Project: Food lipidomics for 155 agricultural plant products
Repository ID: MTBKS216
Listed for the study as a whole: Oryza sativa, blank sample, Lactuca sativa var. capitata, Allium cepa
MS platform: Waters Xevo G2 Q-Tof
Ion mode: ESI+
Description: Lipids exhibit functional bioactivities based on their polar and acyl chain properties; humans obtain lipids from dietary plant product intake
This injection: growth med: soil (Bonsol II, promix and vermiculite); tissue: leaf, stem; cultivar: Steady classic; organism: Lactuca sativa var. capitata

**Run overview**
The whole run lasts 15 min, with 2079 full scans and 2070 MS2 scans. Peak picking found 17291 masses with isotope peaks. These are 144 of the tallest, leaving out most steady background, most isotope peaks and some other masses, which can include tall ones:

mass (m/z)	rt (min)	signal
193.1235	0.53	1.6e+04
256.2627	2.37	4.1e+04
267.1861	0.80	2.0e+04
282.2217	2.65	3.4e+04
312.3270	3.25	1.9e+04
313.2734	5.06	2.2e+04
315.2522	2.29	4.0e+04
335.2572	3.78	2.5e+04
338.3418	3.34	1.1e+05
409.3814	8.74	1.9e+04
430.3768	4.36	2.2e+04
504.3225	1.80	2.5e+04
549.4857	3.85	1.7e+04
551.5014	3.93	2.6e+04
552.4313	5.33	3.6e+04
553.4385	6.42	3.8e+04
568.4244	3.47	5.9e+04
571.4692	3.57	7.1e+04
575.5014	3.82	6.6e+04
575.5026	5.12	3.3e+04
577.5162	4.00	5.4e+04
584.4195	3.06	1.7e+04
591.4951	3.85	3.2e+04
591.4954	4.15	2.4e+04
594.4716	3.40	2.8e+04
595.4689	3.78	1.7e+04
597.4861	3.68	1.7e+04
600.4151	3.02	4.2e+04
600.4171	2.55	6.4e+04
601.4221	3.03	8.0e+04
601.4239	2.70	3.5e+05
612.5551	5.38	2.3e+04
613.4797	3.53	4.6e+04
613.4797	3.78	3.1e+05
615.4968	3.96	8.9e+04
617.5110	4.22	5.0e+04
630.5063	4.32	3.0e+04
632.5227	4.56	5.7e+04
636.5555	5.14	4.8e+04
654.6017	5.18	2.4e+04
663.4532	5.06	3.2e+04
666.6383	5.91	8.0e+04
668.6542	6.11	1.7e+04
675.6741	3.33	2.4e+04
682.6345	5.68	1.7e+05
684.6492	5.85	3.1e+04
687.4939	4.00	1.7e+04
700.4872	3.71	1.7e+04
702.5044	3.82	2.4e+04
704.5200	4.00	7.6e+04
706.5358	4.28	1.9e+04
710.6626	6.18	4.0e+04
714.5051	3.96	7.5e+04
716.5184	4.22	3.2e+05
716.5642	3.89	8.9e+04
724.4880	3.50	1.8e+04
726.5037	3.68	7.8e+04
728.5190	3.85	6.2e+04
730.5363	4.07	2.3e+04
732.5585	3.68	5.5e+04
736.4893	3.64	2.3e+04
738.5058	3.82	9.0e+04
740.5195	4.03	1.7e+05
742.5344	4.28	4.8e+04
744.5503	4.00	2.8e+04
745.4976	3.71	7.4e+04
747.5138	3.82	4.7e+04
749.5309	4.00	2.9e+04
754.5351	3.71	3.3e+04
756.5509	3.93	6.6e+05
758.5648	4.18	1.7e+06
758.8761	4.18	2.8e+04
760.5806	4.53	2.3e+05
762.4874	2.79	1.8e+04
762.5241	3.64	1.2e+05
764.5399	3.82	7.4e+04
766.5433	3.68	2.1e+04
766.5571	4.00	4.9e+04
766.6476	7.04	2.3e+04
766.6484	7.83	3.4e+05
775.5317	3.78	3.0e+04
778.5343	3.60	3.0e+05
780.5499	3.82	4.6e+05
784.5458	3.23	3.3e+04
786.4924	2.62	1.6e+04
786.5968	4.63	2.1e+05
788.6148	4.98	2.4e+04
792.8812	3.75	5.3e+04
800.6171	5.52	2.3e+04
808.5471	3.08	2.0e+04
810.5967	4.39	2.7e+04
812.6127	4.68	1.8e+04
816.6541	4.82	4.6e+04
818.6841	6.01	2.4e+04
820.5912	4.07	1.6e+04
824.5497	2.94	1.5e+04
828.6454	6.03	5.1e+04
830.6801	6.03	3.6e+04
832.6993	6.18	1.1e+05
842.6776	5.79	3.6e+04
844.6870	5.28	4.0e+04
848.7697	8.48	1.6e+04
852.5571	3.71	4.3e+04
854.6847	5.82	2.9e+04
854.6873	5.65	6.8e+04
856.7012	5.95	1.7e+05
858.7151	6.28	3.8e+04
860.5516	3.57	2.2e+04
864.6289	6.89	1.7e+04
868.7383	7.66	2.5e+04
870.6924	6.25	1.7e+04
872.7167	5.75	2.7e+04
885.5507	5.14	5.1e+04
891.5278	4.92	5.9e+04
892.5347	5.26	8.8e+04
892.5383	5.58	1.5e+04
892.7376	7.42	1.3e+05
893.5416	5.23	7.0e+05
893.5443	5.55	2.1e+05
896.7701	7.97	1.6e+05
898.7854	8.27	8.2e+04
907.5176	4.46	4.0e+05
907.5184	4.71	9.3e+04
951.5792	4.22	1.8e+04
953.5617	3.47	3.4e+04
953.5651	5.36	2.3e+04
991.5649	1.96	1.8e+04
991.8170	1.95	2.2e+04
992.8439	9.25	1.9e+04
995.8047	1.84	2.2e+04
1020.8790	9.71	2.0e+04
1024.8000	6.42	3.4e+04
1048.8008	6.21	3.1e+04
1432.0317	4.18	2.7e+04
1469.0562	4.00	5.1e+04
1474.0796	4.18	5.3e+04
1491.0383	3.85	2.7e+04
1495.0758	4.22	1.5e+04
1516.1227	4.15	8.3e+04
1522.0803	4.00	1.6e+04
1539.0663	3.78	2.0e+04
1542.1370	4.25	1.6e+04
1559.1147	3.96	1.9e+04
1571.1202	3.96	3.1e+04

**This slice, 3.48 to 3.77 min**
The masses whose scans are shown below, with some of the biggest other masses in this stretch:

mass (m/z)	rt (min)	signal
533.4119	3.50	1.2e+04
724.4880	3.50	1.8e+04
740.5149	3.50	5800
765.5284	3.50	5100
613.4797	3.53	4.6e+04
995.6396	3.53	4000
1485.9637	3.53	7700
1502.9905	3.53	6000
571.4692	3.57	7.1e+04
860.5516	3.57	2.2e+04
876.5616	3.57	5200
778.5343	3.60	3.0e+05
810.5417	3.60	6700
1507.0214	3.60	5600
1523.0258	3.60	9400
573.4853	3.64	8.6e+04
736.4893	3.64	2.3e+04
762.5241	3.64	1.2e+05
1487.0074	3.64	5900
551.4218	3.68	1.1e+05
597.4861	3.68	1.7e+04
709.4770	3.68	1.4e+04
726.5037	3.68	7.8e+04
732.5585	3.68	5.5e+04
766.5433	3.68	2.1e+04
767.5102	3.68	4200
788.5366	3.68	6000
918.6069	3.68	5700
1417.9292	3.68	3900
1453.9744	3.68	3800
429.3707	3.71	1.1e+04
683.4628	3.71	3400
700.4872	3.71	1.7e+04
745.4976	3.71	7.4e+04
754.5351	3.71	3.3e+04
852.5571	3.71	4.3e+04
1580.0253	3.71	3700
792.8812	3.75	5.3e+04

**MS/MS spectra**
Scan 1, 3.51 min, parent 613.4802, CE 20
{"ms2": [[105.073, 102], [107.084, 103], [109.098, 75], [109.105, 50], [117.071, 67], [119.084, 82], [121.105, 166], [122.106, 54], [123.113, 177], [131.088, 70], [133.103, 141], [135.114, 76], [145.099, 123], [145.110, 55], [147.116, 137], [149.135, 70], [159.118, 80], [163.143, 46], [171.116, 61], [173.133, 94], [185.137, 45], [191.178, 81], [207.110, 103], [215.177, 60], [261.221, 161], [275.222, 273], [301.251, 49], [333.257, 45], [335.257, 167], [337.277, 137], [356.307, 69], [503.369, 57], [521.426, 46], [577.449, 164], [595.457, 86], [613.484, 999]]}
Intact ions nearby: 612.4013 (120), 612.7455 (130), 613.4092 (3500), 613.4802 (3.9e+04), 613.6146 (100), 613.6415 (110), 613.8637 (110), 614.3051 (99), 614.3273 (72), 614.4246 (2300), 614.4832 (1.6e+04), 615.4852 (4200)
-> Ion formula probably C39H65O5+. A better scan would help confirm this.

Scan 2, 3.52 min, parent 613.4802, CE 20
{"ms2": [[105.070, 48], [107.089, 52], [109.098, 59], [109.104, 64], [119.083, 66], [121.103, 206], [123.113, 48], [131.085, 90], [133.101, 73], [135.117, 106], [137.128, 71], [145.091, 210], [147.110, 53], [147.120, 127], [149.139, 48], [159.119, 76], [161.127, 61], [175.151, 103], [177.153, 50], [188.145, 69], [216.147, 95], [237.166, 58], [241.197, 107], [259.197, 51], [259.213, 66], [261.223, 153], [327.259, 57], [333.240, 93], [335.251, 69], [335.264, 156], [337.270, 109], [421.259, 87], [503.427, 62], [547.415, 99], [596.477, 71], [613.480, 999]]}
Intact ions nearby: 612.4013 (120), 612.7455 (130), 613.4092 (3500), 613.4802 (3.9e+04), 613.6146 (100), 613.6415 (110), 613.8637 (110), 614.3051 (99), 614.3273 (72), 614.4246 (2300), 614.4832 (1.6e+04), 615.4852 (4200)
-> Ion formula probably C39H65O5+. A better scan would help confirm this.

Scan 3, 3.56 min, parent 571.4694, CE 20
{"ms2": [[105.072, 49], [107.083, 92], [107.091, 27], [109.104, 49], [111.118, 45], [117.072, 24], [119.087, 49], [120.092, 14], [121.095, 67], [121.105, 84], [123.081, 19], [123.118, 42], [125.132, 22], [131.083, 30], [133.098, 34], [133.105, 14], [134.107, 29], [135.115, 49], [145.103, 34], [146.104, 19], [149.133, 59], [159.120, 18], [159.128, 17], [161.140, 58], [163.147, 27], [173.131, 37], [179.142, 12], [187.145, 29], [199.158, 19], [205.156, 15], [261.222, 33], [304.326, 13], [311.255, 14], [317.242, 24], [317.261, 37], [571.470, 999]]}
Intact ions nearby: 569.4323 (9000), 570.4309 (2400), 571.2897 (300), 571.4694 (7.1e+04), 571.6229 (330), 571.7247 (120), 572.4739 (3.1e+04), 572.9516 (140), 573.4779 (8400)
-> Ion formula probably C37H63O4+. A better scan would help confirm this.

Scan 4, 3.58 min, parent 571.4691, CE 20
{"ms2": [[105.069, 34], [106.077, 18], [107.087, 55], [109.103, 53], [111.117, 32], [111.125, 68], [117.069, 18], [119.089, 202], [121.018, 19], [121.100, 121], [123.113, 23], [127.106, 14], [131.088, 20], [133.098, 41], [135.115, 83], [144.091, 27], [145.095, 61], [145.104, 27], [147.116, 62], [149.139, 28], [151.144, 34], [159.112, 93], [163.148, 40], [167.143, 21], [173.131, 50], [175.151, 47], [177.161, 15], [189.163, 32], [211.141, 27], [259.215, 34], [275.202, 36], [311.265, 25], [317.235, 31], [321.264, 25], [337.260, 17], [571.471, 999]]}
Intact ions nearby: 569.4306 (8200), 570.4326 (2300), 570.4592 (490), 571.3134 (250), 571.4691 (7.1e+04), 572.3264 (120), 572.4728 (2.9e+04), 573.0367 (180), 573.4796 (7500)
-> Ion formula probably C37H63O4+. A better scan would help confirm this.

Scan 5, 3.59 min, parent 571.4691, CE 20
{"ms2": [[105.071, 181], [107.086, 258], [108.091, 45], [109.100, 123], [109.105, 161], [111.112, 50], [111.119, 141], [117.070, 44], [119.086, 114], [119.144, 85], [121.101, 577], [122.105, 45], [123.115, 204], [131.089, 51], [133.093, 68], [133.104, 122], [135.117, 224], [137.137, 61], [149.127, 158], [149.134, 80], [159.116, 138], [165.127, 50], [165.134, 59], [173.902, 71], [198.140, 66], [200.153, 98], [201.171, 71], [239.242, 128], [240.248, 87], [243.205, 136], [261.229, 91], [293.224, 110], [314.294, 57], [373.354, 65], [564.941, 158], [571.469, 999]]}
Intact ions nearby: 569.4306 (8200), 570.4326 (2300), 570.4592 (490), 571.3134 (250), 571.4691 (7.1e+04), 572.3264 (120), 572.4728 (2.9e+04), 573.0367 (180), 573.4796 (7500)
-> Ion formula probably C37H63O4+. A better scan would help confirm this.

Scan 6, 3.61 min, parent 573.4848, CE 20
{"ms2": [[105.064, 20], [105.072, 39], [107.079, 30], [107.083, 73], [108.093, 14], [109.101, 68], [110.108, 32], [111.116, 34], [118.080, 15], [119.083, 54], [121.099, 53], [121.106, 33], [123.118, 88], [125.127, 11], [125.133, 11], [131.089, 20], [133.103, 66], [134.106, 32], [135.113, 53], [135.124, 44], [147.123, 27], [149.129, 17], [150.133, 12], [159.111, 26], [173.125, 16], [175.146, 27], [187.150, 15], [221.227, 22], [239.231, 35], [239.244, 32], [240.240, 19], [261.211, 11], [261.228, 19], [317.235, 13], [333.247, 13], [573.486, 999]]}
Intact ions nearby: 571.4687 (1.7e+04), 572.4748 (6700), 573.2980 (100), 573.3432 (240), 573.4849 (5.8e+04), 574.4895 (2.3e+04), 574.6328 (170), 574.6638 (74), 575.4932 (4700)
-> Ion formula probably C37H65O4+. A better scan would help confirm this.

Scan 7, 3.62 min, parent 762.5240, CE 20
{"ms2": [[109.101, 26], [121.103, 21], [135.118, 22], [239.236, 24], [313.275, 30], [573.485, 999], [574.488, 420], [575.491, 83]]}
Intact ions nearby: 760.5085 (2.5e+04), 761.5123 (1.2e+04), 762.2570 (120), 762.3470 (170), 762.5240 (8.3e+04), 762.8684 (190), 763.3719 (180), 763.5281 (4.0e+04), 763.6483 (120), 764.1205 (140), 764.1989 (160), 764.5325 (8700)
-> Fragments are those of a phosphatidylglycerol (or its isomer BMP). Mass fits PG 34:3, C40H73O10P, as [M+NH4]+.
Fragment ions:
573.485: C37H65O4+

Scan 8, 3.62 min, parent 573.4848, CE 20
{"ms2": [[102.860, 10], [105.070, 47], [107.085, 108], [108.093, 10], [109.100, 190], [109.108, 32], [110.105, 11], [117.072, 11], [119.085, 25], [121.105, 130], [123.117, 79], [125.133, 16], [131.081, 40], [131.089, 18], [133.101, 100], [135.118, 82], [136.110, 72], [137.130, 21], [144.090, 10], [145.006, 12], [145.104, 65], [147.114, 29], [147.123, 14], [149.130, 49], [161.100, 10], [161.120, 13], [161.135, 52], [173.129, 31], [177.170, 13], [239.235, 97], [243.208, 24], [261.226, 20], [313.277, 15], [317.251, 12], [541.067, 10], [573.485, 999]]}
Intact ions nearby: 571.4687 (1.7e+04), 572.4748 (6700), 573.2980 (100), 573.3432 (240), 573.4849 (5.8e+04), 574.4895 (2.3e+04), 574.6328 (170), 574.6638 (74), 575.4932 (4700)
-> Elutes with scan 7, whose fragments include this mass, so it may be a piece formed before the scan. From this scan alone: Ion formula probably C37H65O4+. A better scan would help confirm this.

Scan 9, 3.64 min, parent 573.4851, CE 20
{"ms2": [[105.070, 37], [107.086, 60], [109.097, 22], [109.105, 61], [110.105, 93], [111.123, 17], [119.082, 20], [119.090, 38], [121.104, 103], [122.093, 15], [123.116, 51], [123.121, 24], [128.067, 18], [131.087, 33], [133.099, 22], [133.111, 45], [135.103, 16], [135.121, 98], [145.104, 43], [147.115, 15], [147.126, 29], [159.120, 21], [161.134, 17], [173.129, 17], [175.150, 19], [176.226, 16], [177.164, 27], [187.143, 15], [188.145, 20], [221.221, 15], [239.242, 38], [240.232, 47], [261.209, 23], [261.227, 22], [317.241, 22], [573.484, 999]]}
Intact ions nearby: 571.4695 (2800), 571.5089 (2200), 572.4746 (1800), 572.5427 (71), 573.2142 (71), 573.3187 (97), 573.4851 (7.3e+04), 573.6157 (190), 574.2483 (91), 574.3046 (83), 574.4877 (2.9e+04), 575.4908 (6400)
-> Elutes with scan 7, whose fragments include this mass, so it may be a piece broken off in the ion source. Going by this scan only: Ion formula probably C37H65O4+. A better scan would help confirm this.

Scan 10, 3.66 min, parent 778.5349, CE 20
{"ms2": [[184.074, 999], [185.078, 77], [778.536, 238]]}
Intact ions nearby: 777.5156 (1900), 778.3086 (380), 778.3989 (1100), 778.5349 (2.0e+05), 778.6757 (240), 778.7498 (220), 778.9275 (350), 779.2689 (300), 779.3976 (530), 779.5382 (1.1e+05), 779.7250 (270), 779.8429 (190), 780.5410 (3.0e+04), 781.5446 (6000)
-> Likely formula C44H76NO8P ([M+H]+, ion C44H77NO8P+). Confidence 0.81. Class: Glycerophospholipids.
Fragment ions:
184.074: C5H15NO4P+
778.536: C44H77NO8P+ (precursor)

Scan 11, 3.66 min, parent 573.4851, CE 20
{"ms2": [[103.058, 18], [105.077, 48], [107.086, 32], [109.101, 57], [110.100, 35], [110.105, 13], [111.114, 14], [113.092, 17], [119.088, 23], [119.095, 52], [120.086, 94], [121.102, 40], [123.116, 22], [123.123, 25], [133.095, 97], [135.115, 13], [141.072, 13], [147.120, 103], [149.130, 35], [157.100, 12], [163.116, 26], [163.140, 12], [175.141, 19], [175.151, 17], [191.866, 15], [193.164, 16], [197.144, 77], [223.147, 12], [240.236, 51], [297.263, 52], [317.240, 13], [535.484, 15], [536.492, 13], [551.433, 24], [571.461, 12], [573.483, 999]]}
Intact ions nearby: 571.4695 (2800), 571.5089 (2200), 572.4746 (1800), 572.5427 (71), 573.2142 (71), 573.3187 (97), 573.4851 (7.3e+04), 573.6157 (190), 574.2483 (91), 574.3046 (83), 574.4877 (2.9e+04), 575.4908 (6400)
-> Elutes with scan 7, which has this ion among its fragments, so it may be a piece broken off in the ion source. Without that clue: Small ions: 109.101 C8H13+, 107.086 C8H11+.

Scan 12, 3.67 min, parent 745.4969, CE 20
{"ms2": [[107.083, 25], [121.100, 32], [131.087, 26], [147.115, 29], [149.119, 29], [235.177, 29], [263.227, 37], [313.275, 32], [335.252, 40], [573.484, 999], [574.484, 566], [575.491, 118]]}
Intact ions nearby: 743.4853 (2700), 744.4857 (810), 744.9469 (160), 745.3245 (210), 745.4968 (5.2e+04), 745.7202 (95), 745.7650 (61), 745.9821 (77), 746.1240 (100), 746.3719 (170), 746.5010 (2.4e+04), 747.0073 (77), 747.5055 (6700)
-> Ion formula probably C38H75NaO10P+.
Fragment ions:
573.484: C35H66NaO4+ loss of C3H9O6P

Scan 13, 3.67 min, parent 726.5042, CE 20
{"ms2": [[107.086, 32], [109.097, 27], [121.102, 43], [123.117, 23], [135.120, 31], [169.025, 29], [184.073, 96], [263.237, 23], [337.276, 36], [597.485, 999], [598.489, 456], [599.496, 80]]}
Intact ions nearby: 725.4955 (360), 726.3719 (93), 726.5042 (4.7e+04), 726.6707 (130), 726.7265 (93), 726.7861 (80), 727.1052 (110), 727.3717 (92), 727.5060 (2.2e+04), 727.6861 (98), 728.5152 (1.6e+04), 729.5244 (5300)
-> The ion is C40H73NO8P+.

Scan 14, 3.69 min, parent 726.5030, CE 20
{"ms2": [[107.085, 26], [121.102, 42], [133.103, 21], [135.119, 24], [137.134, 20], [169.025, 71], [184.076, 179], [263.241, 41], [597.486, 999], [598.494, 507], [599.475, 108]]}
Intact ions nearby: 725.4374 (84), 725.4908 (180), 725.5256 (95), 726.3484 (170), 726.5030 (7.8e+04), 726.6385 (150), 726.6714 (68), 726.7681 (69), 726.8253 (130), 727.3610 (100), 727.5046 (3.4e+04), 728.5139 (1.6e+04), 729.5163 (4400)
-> The ion is C40H73NO8P+.

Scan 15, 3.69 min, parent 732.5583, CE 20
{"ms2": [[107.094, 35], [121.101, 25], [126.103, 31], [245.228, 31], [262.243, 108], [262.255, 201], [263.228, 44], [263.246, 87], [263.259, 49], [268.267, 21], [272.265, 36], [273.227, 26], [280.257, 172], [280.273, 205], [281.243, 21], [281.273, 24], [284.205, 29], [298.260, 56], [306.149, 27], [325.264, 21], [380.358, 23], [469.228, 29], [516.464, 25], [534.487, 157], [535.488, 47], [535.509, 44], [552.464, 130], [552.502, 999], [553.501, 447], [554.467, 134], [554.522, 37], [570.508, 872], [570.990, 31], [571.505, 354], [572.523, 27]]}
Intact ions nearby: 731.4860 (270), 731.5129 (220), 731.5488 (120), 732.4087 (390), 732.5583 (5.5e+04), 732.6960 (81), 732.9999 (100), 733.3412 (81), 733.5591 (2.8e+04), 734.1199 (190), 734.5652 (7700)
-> Likely formula C40H77NO10 ([M+H]+, ion C40H78NO10+). Confidence 0.92. Class: Sphingolipids.
Fragment ions:
262.255: C18H32N+
534.487: C34H64NO3+ loss of C6H14O7
535.509: C35H67O3+ loss of C5H11NO7
552.464: C33H62NO5+ loss of C7H16O5
552.502: C34H66NO4+ loss of C6H12O6
553.501: C38H65O2+
554.467: C37H62O3+•
570.508: C34H68NO5+ loss of C6H10O5
571.505: C38H67O3+

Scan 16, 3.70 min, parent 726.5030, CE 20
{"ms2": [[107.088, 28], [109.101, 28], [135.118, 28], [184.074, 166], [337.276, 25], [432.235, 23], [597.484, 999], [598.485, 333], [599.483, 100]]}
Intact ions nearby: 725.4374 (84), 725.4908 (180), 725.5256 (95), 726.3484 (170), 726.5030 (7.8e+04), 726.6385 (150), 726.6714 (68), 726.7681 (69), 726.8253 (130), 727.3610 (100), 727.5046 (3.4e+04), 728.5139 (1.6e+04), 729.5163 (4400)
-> The ion is C40H73NO8P+.

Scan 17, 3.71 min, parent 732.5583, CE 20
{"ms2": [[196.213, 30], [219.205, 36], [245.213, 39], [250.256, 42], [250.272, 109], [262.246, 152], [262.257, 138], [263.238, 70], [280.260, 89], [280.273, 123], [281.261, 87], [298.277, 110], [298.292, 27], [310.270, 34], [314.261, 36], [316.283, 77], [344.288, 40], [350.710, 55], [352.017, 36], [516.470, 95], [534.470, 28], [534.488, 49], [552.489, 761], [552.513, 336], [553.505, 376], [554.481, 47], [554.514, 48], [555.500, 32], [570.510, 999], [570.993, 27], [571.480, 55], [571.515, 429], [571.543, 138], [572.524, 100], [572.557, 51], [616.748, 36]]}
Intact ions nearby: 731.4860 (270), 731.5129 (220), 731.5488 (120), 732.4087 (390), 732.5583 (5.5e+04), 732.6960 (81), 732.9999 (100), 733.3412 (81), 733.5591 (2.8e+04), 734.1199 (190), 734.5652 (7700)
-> Tentatively the lipid HexCer 34:1;O4 (C40H77NO10, [M+H]+). Confidence 0.58.
Fragment ions:
263.238: C18H31O+
316.283: C18H38NO3+
534.488: C34H64NO3+ loss of C6H14O7
552.489: C38H64O2+•
552.513: C38H66NO+
554.481: C33H64NO5+ loss of C7H14O5
554.514: C34H68NO4+ loss of C6H10O6
570.510: C34H68NO5+ loss of C6H10O5
571.543: C39H71O2+
572.524: C34H70NO5+ loss of C6H8O5

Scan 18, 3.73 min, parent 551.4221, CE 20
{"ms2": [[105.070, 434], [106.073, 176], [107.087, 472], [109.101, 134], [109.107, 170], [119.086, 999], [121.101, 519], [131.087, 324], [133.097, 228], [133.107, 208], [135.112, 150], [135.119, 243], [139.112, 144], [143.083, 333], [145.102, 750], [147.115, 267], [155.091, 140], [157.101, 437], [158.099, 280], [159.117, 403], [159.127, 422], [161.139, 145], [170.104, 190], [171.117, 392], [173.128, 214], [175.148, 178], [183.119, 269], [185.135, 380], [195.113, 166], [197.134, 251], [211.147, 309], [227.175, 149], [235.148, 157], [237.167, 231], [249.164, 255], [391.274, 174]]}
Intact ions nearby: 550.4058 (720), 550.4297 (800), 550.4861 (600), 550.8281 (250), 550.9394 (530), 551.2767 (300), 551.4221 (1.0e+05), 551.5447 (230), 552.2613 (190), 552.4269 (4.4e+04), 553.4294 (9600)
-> Ion formula probably C40H55O+.

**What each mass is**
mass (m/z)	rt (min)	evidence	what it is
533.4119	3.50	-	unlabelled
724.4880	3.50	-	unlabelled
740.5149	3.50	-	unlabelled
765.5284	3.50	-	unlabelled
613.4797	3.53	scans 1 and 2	tentatively C39H65O5+
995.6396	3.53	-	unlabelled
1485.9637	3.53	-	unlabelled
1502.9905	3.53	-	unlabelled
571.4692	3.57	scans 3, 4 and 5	tentatively C37H63O4+
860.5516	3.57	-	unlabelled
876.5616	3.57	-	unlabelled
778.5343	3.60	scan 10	probably C44H76NO8P [M+H]+
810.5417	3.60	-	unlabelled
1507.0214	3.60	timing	probably [2M+NH4]+ of the molecule that gives 762.5241 (PG 34:3 or its isomer BMP)
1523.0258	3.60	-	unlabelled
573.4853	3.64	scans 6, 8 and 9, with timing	C37H65O4+, probably an in-source fragment of the molecule that gives 762.5241 (PG 34:3 or its isomer BMP)
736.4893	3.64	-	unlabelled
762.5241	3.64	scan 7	PG 34:3 or its isomer BMP, C40H73O10P [M+NH4]+
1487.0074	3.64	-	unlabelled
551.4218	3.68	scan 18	tentatively C40H55O+
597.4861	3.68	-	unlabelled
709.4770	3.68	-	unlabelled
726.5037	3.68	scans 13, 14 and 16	probably C40H73NO8P+
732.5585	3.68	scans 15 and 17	tentatively HexCer 34:1;O4, C40H77NO10 [M+H]+
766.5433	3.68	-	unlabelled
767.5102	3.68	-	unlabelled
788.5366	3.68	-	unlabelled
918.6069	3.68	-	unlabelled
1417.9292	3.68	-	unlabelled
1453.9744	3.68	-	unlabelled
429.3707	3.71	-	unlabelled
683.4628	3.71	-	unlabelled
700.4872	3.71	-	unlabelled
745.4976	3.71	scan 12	tentatively C38H75NaO10P+
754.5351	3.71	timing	probably [M+Na]+ of the molecule that gives 732.5585 (tentatively HexCer 34:1;O4)
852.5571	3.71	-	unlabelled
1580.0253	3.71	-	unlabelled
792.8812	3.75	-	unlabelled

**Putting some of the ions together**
- At 3.64 min, 3 masses probably come from one molecule, PG 34:3 or its isomer BMP (C40H73O10P): 762.5241 [M+NH4]+, 1507.0214 [2M+NH4]+ and 573.4853 fragment.
- At 3.68 min, 2 masses probably come from one molecule, tentatively HexCer 34:1;O4 (C40H77NO10): 732.5585 [M+H]+ and 754.5351 [M+Na]+.